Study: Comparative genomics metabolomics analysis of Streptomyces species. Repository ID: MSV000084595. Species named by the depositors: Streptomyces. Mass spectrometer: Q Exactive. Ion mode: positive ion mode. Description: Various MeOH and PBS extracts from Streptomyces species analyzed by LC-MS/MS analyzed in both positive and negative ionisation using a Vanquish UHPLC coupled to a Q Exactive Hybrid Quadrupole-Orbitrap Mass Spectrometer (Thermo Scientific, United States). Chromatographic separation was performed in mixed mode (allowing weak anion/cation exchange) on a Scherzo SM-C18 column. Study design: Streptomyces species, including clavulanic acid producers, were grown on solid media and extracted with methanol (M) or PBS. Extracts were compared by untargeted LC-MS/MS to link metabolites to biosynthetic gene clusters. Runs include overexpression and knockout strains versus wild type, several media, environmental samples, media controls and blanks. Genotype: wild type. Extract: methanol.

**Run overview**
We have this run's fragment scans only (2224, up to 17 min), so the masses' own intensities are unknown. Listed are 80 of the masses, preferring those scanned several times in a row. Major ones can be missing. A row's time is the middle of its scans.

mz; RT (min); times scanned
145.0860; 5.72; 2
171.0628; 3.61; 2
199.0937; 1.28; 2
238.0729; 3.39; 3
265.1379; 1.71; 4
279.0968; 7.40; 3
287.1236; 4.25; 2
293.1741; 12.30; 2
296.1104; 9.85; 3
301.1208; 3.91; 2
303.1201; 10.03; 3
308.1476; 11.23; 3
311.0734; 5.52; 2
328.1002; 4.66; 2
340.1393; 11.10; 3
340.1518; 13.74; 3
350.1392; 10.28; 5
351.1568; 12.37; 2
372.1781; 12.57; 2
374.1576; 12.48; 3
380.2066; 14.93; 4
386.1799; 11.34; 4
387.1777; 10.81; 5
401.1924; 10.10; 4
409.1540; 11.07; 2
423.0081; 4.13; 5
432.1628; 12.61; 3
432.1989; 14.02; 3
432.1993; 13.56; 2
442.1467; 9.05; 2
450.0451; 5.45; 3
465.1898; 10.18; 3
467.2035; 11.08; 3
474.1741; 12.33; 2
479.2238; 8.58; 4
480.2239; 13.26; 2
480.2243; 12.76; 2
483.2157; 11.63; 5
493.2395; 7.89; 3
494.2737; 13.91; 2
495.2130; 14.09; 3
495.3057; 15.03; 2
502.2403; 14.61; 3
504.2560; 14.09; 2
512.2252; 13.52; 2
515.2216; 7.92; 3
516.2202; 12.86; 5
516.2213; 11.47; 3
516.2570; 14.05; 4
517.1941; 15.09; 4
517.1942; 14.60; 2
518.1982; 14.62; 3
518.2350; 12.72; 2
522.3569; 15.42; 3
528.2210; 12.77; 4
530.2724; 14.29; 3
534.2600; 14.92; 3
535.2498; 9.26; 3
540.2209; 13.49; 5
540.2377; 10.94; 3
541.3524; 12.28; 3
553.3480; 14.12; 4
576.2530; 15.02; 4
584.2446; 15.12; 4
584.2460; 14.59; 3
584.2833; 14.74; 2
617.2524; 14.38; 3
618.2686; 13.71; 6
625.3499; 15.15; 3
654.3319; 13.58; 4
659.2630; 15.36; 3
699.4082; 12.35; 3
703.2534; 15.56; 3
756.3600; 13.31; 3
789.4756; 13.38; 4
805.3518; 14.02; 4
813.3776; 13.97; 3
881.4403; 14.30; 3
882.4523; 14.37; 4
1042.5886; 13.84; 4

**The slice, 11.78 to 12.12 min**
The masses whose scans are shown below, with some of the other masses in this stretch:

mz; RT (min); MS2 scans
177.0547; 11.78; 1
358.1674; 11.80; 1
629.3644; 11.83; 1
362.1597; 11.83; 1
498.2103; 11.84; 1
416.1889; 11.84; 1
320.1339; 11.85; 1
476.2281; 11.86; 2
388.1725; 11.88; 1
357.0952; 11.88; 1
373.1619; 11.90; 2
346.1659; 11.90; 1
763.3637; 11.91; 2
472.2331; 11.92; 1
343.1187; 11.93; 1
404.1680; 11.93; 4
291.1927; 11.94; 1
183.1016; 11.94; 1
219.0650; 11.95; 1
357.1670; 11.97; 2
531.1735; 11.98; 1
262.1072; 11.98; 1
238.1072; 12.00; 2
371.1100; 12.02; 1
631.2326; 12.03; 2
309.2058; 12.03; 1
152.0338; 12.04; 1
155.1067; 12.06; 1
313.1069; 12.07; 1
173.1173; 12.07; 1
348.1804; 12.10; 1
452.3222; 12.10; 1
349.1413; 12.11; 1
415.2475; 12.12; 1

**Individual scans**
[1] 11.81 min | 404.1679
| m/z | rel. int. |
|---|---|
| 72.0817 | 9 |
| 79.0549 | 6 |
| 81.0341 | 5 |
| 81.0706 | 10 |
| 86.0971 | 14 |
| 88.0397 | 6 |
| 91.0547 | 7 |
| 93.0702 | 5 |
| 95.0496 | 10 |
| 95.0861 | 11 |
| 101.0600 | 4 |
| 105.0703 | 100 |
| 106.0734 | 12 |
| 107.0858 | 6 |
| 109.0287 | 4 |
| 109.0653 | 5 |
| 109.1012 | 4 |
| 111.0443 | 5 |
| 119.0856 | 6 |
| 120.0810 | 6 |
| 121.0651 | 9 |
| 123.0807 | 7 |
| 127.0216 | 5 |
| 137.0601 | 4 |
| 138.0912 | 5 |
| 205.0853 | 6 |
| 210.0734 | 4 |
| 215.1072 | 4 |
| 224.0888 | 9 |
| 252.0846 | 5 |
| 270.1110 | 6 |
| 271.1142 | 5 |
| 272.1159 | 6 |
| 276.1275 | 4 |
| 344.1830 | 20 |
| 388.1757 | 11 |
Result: Tentative composition C19H27NNaO7+. This ion alone may not settle the call.
Peak assignments:
m/z 72.0817 C4H10N+
m/z 79.0549 C6H7+
m/z 81.0341 C5H5O+
m/z 81.0706 C6H9+
m/z 86.0971 C5H12N+
m/z 88.0397 C3H6NO2+
m/z 91.0547 C7H7+
m/z 93.0702 C7H9+
m/z 95.0496 C6H7O+
m/z 95.0861 C7H11+
m/z 101.0600 C5H9O2+
m/z 105.0703 C8H9+
m/z 107.0858 C8H11+
m/z 109.0287 C6H5O2+
m/z 109.0653 C7H9O+
m/z 109.1012 C8H13+
m/z 111.0443 C6H7O2+
m/z 119.0856 C9H11+
m/z 120.0810 C8H10N+
m/z 121.0651 C8H9O+
m/z 123.0807 C8H11O+
m/z 137.0601 C8H9O2+
m/z 138.0912 C8H12NO+
m/z 210.0734 C8H13NNaO4+
m/z 215.1072 C14H15O2+
m/z 224.0888 C9H15NNaO4+
m/z 252.0846 C10H15NNaO5+
m/z 270.1110 C14H17NNaO3+

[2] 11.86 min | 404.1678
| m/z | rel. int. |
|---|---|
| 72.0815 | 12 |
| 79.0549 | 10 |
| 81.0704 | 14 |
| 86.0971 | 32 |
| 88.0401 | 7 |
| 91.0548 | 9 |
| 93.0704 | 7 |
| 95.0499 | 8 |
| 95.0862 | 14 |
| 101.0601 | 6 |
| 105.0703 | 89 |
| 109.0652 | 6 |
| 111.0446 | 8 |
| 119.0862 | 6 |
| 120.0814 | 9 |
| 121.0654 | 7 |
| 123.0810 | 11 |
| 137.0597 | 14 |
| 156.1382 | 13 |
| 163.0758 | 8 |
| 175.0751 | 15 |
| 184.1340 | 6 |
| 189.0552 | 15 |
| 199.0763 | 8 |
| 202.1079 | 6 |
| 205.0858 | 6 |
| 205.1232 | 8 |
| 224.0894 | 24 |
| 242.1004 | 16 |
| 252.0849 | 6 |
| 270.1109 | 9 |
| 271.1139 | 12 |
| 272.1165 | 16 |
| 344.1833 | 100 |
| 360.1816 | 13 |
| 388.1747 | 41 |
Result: Tentative composition C19H27NNaO7+. This ion alone may not settle the call.
Peak assignments:
m/z 72.0815 C4H10N+
m/z 79.0549 C6H7+
m/z 81.0704 C6H9+
m/z 86.0971 C5H12N+
m/z 88.0401 C3H6NO2+
m/z 91.0548 C7H7+
m/z 93.0704 C7H9+
m/z 95.0499 C6H7O+
m/z 95.0862 C7H11+
m/z 101.0601 C5H9O2+
m/z 105.0703 C8H9+
m/z 109.0652 C7H9O+
m/z 111.0446 C6H7O2+
m/z 119.0862 C9H11+
m/z 120.0814 C8H10N+
m/z 121.0654 C8H9O+
m/z 123.0810 C8H11O+
m/z 137.0597 C8H9O2+
m/z 156.1382 C9H18NO+
m/z 163.0758 C10H11O2+
m/z 175.0751 C11H11O2+
m/z 184.1340 C10H18NO2+
m/z 189.0552 C11H9O3+
m/z 199.0763 C13H11O2+
m/z 202.1079 C9H16NO4+
m/z 205.0858 C12H13O3+
m/z 205.1232 C13H17O2+
m/z 224.0894 C9H15NNaO4+
m/z 242.1004 C9H17NNaO5+
m/z 252.0849 C10H15NNaO5+
m/z 270.1109 C14H17NNaO3+

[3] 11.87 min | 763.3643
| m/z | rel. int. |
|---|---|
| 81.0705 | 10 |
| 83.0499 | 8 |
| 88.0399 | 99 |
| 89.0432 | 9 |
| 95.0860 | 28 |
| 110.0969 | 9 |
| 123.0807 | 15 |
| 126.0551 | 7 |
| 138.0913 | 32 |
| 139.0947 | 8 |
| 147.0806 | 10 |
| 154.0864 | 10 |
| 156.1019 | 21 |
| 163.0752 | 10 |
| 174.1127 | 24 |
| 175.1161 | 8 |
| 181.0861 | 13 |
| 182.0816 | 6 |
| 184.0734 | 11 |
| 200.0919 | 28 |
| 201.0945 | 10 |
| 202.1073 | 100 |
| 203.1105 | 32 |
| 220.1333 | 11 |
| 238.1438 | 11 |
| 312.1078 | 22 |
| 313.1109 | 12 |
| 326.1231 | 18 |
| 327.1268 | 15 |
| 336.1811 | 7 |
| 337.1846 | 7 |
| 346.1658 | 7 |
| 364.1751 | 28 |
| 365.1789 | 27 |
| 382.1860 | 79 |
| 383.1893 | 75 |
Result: The ion at 382.1860 would be the monomer if this is a proton-bound dimer. By mass alone: 174.1127 C8H16NO3+, 156.1019 C8H14NO2+, 154.0864 C8H12NO2+, 138.0913 C8H12NO+, 126.0551 C6H8NO2+, 123.0807 C8H11O+, 110.0969 C7H12N+, 95.0860 C7H11+, 88.0399 C3H6NO2+, 83.0499 C5H7O+, 81.0705 C6H9+.

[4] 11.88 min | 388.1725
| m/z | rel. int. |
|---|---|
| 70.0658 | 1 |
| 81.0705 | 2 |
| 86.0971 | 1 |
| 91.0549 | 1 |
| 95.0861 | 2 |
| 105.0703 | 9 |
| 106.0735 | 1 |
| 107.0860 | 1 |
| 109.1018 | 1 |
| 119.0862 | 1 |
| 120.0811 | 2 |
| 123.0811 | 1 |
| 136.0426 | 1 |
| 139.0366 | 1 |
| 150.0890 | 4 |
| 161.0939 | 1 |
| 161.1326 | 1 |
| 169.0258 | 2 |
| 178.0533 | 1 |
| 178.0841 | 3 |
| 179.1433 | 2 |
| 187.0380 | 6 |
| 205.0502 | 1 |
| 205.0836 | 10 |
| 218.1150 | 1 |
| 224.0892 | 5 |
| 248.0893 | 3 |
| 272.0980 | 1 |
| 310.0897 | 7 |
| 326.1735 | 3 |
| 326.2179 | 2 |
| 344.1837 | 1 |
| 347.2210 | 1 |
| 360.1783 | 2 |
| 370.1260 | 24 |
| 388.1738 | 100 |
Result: Ion C19H27NNaO6+, likely [M+Na]+ of C19H27NO6; structure open. This scan alone may not settle the call.
Peak assignments:
m/z 81.0705 C6H9+
m/z 86.0971 C5H12N+
m/z 95.0861 C7H11+
m/z 105.0703 C8H9+
m/z 120.0811 C8H10N+
m/z 139.0366 C5H8NaO3+
m/z 150.0890 C7H13NNaO+
m/z 169.0258 C9H6NaO2+
m/z 178.0841 C8H13NNaO2+
m/z 179.1433 C12H19O+
m/z 205.0836 C10H14NaO3+
m/z 218.1150 C11H17NNaO2+
m/z 224.0892 C9H15NNaO4+
m/z 248.0893 C11H15NNaO4+
m/z 326.1735 C18H25NNaO3+
m/z 344.1837 C18H27NNaO4+
m/z 360.1783 C18H27NNaO5+
m/z 388.1738 C19H27NNaO6+ precursor
Chance of each structure for C19H27NO6 [M+Na]+:
Harzianic acid, CCCC=CC=CC(O)=C1C(=O)C(CC(O)(C(=O)O)C(C)C)N(C)C1=O (32%)
none of these (68%)

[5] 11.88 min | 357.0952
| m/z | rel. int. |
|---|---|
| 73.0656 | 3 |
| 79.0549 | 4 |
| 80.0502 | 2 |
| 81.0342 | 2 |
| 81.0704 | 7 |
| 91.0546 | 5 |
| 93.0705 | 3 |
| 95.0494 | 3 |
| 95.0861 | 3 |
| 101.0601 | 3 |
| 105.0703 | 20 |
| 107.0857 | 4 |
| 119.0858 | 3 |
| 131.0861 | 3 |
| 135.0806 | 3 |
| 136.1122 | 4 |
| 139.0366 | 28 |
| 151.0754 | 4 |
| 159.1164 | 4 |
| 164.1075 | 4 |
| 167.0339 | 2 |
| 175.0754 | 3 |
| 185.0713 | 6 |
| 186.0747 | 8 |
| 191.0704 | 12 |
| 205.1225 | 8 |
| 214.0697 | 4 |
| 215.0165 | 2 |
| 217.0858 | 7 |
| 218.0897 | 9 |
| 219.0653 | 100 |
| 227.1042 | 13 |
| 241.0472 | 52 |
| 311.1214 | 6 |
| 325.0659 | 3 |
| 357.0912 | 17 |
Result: Ion C17H18NaO7+, likely [M+Na]+ of C17H18O7; structure open.
Peak assignments:
m/z 79.0549 C6H7+
m/z 81.0704 C6H9+
m/z 91.0546 C7H7+
m/z 105.0703 C8H9+
m/z 107.0857 C8H11+
m/z 139.0366 C5H8NaO3+
m/z 151.0754 C9H11O2+
m/z 191.0704 C11H11O3+
m/z 205.1225 C13H17O2+
m/z 217.0858 C13H13O3+
m/z 219.0653 C12H11O4+
m/z 227.1042 C13H16NaO2+
m/z 241.0472 C12H10NaO4+
m/z 357.0912 C17H18NaO7+ precursor

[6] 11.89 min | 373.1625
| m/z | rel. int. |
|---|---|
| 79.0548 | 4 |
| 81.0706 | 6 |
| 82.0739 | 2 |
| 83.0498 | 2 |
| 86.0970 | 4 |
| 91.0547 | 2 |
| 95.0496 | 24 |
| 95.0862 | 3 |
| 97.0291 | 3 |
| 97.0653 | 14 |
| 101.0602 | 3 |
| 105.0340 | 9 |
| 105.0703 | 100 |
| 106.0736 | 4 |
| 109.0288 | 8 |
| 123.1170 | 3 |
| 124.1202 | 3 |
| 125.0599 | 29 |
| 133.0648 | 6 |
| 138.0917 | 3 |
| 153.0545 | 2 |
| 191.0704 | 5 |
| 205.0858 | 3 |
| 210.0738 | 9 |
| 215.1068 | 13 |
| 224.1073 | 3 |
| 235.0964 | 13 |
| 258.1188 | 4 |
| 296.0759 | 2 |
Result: Tentative composition C19H26NaO6+.
Peak assignments:
m/z 81.0706 C6H9+
m/z 95.0496 C6H7O+
m/z 97.0653 C6H9O+
m/z 105.0340 C7H5O+
m/z 105.0703 C8H9+
m/z 109.0288 C6H5O2+
m/z 125.0599 C7H9O2+
m/z 133.0648 C9H9O+
m/z 191.0704 C11H11O3+
m/z 215.1068 C14H15O2+
m/z 235.0964 C13H15O4+

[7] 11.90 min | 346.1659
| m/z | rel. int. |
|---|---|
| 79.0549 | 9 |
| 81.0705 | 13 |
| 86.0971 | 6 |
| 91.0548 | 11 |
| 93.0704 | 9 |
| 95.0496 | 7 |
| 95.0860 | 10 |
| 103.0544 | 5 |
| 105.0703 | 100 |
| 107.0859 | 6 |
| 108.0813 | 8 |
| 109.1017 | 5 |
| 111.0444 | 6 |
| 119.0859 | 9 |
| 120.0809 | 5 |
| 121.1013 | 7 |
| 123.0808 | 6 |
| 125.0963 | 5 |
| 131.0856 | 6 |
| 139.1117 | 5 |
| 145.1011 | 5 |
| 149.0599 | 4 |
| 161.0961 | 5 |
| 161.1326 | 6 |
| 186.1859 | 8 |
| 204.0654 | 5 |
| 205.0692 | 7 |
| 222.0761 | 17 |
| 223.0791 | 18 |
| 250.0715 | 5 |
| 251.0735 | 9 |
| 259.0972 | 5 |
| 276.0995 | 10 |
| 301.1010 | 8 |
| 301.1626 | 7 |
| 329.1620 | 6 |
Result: Tentative composition C19H24NO5+. This ion alone may not settle the call.
Peak assignments:
m/z 79.0549 C6H7+
m/z 81.0705 C6H9+
m/z 86.0971 C5H12N+
m/z 91.0548 C7H7+
m/z 93.0704 C7H9+
m/z 95.0496 C6H7O+
m/z 95.0860 C7H11+
m/z 103.0544 C8H7+
m/z 105.0703 C8H9+
m/z 107.0859 C8H11+
m/z 108.0813 C7H10N+
m/z 109.1017 C8H13+
m/z 111.0444 C6H7O2+
m/z 119.0859 C9H11+
m/z 120.0809 C8H10N+
m/z 121.1013 C9H13+
m/z 123.0808 C8H11O+
m/z 125.0963 C8H13O+
m/z 131.0856 C10H11+
m/z 139.1117 C9H15O+
m/z 145.1011 C11H13+
m/z 149.0599 C9H9O2+
m/z 161.0961 C11H13O+
m/z 161.1326 C12H17+
m/z 204.0654 C11H10NO3+
m/z 222.0761 C11H12NO4+
m/z 250.0715 C12H12NO5+
m/z 259.0972 C15H15O4+

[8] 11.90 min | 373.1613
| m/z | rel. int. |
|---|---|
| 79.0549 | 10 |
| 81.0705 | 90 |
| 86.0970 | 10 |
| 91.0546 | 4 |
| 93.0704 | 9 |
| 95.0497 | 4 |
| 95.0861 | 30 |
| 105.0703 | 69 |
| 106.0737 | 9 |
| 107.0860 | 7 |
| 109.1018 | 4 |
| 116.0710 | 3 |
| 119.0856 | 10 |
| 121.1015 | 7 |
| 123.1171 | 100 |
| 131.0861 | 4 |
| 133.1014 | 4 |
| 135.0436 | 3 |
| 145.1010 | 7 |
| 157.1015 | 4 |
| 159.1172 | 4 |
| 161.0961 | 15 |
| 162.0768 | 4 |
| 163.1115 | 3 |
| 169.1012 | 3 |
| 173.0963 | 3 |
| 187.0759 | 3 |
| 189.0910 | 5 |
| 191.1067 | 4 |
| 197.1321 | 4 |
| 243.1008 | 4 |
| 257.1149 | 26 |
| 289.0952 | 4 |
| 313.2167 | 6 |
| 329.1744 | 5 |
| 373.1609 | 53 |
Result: By mass alone: 145.1010 C11H13+, 123.1171 C9H15+, 121.1015 C9H13+, 119.0856 C9H11+, 107.0860 C8H11+, 105.0703 C8H9+, 95.0861 C7H11+, 93.0704 C7H9+, 86.0970 C5H12N+, 81.0705 C6H9+, 79.0549 C6H7+. Tentative formulas, best first: C17H29N2O3S2+, score 0.22; C16H25N2O8+, score 0.20.

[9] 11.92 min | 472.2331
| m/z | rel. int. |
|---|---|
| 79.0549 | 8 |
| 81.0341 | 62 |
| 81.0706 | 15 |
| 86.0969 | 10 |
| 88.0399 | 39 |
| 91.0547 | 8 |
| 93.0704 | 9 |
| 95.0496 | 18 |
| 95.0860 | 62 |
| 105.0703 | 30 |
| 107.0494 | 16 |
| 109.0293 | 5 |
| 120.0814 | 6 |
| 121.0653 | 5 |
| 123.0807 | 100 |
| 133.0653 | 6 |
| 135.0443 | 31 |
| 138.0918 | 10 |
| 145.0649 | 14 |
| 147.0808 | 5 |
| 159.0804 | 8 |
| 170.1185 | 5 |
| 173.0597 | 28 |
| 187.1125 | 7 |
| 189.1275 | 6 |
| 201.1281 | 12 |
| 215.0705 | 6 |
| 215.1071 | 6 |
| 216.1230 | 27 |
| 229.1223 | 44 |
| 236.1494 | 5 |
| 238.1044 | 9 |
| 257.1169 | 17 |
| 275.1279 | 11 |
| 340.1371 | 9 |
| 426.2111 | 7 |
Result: Tentative composition C26H34NO7+.
Peak assignments:
m/z 79.0549 C6H7+
m/z 81.0341 C5H5O+
m/z 81.0706 C6H9+
m/z 86.0969 C5H12N+
m/z 88.0399 C3H6NO2+
m/z 91.0547 C7H7+
m/z 93.0704 C7H9+
m/z 95.0496 C6H7O+
m/z 95.0860 C7H11+
m/z 105.0703 C8H9+
m/z 107.0494 C7H7O+
m/z 109.0293 C6H5O2+
m/z 120.0814 C8H10N+
m/z 121.0653 C8H9O+
m/z 123.0807 C8H11O+
m/z 133.0653 C9H9O+
m/z 135.0443 C8H7O2+
m/z 138.0918 C8H12NO+
m/z 145.0649 C10H9O+
m/z 147.0808 C10H11O+
m/z 159.0804 C11H11O+
m/z 170.1185 C9H16NO2+
m/z 173.0597 C11H9O2+
m/z 187.1125 C13H15O+
m/z 189.1275 C13H17O+
m/z 201.1281 C14H17O+
m/z 215.0705 C13H11O3+
m/z 215.1071 C14H15O2+
m/z 216.1230 C10H18NO4+
m/z 229.1223 C15H17O2+
m/z 236.1494 C10H22NO5+
m/z 257.1169 C16H17O3+
m/z 275.1279 C16H19O4+

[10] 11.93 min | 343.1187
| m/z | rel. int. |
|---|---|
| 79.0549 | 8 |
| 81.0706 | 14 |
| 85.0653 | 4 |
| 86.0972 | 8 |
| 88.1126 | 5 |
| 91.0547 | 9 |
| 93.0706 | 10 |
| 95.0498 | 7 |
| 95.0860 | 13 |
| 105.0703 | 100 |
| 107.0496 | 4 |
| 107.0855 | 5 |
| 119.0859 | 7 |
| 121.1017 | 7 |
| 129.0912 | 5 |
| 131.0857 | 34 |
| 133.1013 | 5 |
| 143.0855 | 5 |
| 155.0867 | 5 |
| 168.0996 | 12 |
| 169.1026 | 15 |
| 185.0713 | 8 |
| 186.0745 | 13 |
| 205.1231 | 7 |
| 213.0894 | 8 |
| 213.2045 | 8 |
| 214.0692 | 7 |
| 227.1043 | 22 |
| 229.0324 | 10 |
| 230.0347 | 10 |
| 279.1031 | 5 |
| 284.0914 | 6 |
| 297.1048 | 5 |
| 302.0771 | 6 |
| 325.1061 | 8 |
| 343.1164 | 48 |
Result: By mass alone: 133.1013 C10H13+, 131.0857 C10H11+, 129.0912 C7H13O2+, 121.1017 C9H13+, 119.0859 C9H11+, 107.0855 C8H11+, 105.0703 C8H9+, 95.0860 C7H11+, 95.0498 C6H7O+, 93.0706 C7H9+, 91.0547 C7H7+, 88.1126 C5H14N+, 86.0972 C5H12N+, 81.0706 C6H9+, 79.0549 C6H7+. Tentative formulas, best first: C17H21ClN2NaO2+, score 0.10.

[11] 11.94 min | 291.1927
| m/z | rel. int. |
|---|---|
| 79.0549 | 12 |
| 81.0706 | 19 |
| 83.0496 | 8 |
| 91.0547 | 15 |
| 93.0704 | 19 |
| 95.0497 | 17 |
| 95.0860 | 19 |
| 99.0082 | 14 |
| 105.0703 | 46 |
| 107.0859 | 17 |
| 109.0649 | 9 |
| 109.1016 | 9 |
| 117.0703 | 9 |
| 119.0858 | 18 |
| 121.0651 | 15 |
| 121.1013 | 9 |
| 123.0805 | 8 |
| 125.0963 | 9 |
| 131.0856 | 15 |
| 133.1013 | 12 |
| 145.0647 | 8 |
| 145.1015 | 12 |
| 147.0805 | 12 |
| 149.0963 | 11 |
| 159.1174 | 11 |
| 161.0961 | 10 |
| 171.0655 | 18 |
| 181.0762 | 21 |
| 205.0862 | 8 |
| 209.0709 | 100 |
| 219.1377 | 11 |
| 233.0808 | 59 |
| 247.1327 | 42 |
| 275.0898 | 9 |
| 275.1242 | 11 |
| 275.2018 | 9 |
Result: Tentative composition C16H28NaO3+. May be an in-source fragment.
Peak assignments:
m/z 79.0549 C6H7+
m/z 81.0706 C6H9+
m/z 83.0496 C5H7O+
m/z 91.0547 C7H7+
m/z 93.0704 C7H9+
m/z 95.0497 C6H7O+
m/z 95.0860 C7H11+
m/z 99.0082 C4H3O3+
m/z 105.0703 C8H9+
m/z 107.0859 C8H11+
m/z 109.0649 C7H9O+
m/z 109.1016 C8H13+
m/z 117.0703 C9H9+
m/z 119.0858 C9H11+
m/z 121.0651 C8H9O+
m/z 121.1013 C9H13+
m/z 123.0805 C8H11O+
m/z 125.0963 C8H13O+
m/z 131.0856 C10H11+
m/z 133.1013 C10H13+
m/z 145.1015 C11H13+
m/z 147.0805 C10H11O+
m/z 149.0963 C10H13O+
m/z 159.1174 C12H15+

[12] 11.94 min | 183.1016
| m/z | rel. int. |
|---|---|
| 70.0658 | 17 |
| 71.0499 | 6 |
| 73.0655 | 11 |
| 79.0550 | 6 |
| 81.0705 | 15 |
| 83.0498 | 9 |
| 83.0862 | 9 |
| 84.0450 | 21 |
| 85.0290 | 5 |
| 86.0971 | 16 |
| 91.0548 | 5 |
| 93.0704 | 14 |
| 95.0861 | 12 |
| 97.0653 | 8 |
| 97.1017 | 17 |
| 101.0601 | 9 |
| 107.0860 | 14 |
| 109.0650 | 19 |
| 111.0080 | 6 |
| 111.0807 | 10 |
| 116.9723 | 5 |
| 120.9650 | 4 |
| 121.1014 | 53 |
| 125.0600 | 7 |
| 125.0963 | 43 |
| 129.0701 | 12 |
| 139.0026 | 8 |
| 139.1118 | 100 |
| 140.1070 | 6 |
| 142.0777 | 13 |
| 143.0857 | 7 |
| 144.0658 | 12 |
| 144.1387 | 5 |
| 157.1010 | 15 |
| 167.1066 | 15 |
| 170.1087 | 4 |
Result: Losses from the precursor: CO2 to 139.1118, 3 H2O to 129.0701, C3H2O3 to 97.1017. By mass alone: 139.1118 C9H15O+, 125.0963 C8H13O+, 125.0600 C7H9O2+, 121.1014 C9H13+, 111.0807 C7H11O+, 111.0080 C5H3O3+, 109.0650 C7H9O+, 107.0860 C8H11+, 101.0601 C5H9O2+, 97.1017 C7H13+, 97.0653 C6H9O+, 95.0861 C7H11+, 93.0704 C7H9+, 85.0290 C4H5O2+, 83.0862 C6H11+, 83.0498 C5H7O+, 81.0705 C6H9+, 71.0499 C4H7O+.

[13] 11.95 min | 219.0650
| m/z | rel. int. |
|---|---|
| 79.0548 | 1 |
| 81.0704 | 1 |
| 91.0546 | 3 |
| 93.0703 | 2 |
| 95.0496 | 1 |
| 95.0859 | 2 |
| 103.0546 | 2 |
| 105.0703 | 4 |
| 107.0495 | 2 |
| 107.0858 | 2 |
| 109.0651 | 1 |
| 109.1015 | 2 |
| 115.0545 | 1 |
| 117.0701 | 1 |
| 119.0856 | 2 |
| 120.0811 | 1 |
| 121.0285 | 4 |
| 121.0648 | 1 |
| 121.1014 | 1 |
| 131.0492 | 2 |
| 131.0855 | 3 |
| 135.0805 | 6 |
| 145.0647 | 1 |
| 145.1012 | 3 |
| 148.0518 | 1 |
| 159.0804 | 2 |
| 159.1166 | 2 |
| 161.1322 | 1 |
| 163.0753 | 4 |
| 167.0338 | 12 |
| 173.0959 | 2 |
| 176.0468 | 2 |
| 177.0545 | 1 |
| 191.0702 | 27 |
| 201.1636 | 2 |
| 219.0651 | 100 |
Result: Ion formula C12H11O4+; adduct and structure open.
Peak assignments:
m/z 79.0548 C6H7+
m/z 91.0546 C7H7+
m/z 95.0496 C6H7O+
m/z 103.0546 C8H7+
m/z 105.0703 C8H9+
m/z 107.0495 C7H7O+
m/z 115.0545 C9H7+
m/z 117.0701 C9H9+
m/z 119.0856 C9H11+
m/z 121.0285 C7H5O2+
m/z 121.0648 C8H9O+
m/z 131.0492 C9H7O+
m/z 131.0855 C10H11+
m/z 135.0805 C9H11O+
m/z 145.0647 C10H9O+
m/z 163.0753 C10H11O2+
m/z 167.0338 C8H7O4+
m/z 177.0545 C10H9O3+
m/z 191.0702 C11H11O3+
m/z 219.0651 C12H11O4+ precursor

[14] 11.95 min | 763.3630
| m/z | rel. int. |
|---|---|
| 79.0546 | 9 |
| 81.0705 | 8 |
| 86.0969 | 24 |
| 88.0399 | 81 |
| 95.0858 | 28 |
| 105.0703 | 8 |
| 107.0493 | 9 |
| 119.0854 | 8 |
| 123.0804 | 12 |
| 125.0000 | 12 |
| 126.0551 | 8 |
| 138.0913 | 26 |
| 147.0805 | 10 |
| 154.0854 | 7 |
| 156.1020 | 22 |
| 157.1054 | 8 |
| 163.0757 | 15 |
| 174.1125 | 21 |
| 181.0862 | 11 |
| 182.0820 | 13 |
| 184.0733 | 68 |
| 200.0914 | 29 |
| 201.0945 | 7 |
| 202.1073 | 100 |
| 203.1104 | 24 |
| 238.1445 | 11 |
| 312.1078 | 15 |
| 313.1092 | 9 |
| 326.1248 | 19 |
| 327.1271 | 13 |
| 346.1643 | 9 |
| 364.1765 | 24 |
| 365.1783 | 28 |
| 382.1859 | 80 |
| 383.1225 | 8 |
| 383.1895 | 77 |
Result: The ion at 382.1859 would be the monomer if this is a proton-bound dimer. By mass alone: 174.1125 C8H16NO3+, 156.1020 C8H14NO2+, 138.0913 C8H12NO+, 126.0551 C6H8NO2+, 123.0804 C8H11O+, 119.0854 C9H11+, 107.0493 C7H7O+, 105.0703 C8H9+, 95.0858 C7H11+, 88.0399 C3H6NO2+, 86.0969 C5H12N+, 81.0705 C6H9+, 79.0546 C6H7+.

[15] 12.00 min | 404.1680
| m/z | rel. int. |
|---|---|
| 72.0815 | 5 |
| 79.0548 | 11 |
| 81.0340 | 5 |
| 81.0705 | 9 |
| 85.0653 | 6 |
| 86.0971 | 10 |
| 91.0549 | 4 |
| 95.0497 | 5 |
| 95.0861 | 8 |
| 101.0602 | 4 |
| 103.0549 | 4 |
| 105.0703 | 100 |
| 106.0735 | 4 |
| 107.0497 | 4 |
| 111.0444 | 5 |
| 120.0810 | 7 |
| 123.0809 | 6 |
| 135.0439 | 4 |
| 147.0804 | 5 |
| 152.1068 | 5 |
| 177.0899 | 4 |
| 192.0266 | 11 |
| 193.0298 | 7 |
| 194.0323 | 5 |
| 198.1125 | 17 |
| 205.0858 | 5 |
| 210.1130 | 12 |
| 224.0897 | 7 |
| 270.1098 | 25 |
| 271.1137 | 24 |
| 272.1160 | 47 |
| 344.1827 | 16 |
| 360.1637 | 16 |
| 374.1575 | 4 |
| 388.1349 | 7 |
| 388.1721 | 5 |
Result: Tentative composition C19H27NNaO7+. This ion alone may not settle the call.
Peak assignments:
m/z 72.0815 C4H10N+
m/z 79.0548 C6H7+
m/z 81.0340 C5H5O+
m/z 81.0705 C6H9+
m/z 85.0653 C5H9O+
m/z 86.0971 C5H12N+
m/z 91.0549 C7H7+
m/z 95.0497 C6H7O+
m/z 95.0861 C7H11+
m/z 103.0549 C8H7+
m/z 105.0703 C8H9+
m/z 107.0497 C7H7O+
m/z 111.0444 C6H7O2+
m/z 120.0810 C8H10N+
m/z 123.0809 C8H11O+
m/z 135.0439 C8H7O2+
m/z 147.0804 C10H11O+
m/z 152.1068 C9H14NO+
m/z 177.0899 C9H14NaO2+
m/z 192.0266 C7H7NNaO4+
m/z 198.1125 C10H16NO3+
m/z 205.0858 C12H13O3+
m/z 210.1130 C11H16NO3+
m/z 224.0897 C9H15NNaO4+
m/z 270.1098 C14H17NNaO3+
m/z 374.1575 C18H25NNaO6+

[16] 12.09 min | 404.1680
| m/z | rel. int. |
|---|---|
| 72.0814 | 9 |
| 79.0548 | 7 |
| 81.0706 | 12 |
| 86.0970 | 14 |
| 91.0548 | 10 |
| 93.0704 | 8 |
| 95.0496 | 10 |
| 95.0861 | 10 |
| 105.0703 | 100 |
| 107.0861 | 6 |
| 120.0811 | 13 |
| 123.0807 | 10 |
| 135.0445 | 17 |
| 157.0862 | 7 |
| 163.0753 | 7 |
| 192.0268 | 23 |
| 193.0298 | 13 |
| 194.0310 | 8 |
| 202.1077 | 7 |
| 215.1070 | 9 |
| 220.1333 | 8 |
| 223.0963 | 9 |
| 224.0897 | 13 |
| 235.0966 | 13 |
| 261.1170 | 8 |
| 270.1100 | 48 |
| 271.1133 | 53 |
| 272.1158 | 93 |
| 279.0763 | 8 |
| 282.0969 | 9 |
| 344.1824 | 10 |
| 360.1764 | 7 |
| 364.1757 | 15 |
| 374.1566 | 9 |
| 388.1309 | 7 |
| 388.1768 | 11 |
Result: Tentative composition C19H27NNaO7+. This ion alone may not settle the call.
Peak assignments:
m/z 72.0814 C4H10N+
m/z 79.0548 C6H7+
m/z 81.0706 C6H9+
m/z 86.0970 C5H12N+
m/z 91.0548 C7H7+
m/z 93.0704 C7H9+
m/z 95.0496 C6H7O+
m/z 95.0861 C7H11+
m/z 105.0703 C8H9+
m/z 107.0861 C8H11+
m/z 120.0811 C8H10N+
m/z 123.0807 C8H11O+
m/z 135.0445 C8H7O2+
m/z 157.0862 C8H13O3+
m/z 163.0753 C10H11O2+
m/z 192.0268 C7H7NNaO4+
m/z 202.1077 C9H16NO4+
m/z 215.1070 C14H15O2+
m/z 220.1333 C13H18NO2+
m/z 223.0963 C12H15O4+
m/z 224.0897 C9H15NNaO4+
m/z 235.0966 C13H15O4+
m/z 270.1100 C14H17NNaO3+
m/z 282.0969 C13H16NO6+
m/z 364.1757 C19H26NO6+

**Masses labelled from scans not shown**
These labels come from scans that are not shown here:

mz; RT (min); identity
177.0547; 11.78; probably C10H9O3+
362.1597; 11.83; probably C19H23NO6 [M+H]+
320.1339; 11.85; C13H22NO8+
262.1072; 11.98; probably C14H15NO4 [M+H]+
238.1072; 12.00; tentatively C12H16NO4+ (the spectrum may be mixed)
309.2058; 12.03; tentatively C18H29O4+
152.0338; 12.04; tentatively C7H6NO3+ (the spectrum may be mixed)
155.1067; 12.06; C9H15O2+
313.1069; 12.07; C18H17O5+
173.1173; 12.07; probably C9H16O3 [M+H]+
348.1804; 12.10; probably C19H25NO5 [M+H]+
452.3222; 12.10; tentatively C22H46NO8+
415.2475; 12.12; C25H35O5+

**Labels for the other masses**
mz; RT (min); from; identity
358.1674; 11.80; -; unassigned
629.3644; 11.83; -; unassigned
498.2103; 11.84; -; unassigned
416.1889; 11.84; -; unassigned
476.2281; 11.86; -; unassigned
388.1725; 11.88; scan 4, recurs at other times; probably C19H27NO6 [M+Na]+ (perhaps background, or a peak's tail)
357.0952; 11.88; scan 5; probably C17H18O7 [M+Na]+
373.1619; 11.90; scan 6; tentatively C19H26NaO6+
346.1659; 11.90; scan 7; tentatively C19H24NO5+
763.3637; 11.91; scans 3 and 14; unassigned
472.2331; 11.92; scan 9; tentatively C26H34NO7+
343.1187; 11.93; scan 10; unassigned
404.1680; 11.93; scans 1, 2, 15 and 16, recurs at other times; tentatively C19H27NNaO7+ (perhaps background, or a peak's tail)
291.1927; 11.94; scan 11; tentatively C16H28NaO3+
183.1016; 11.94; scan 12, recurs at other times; unassigned (perhaps background, or a peak's tail)
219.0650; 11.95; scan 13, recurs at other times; C12H11O4+ (perhaps background, or a peak's tail)
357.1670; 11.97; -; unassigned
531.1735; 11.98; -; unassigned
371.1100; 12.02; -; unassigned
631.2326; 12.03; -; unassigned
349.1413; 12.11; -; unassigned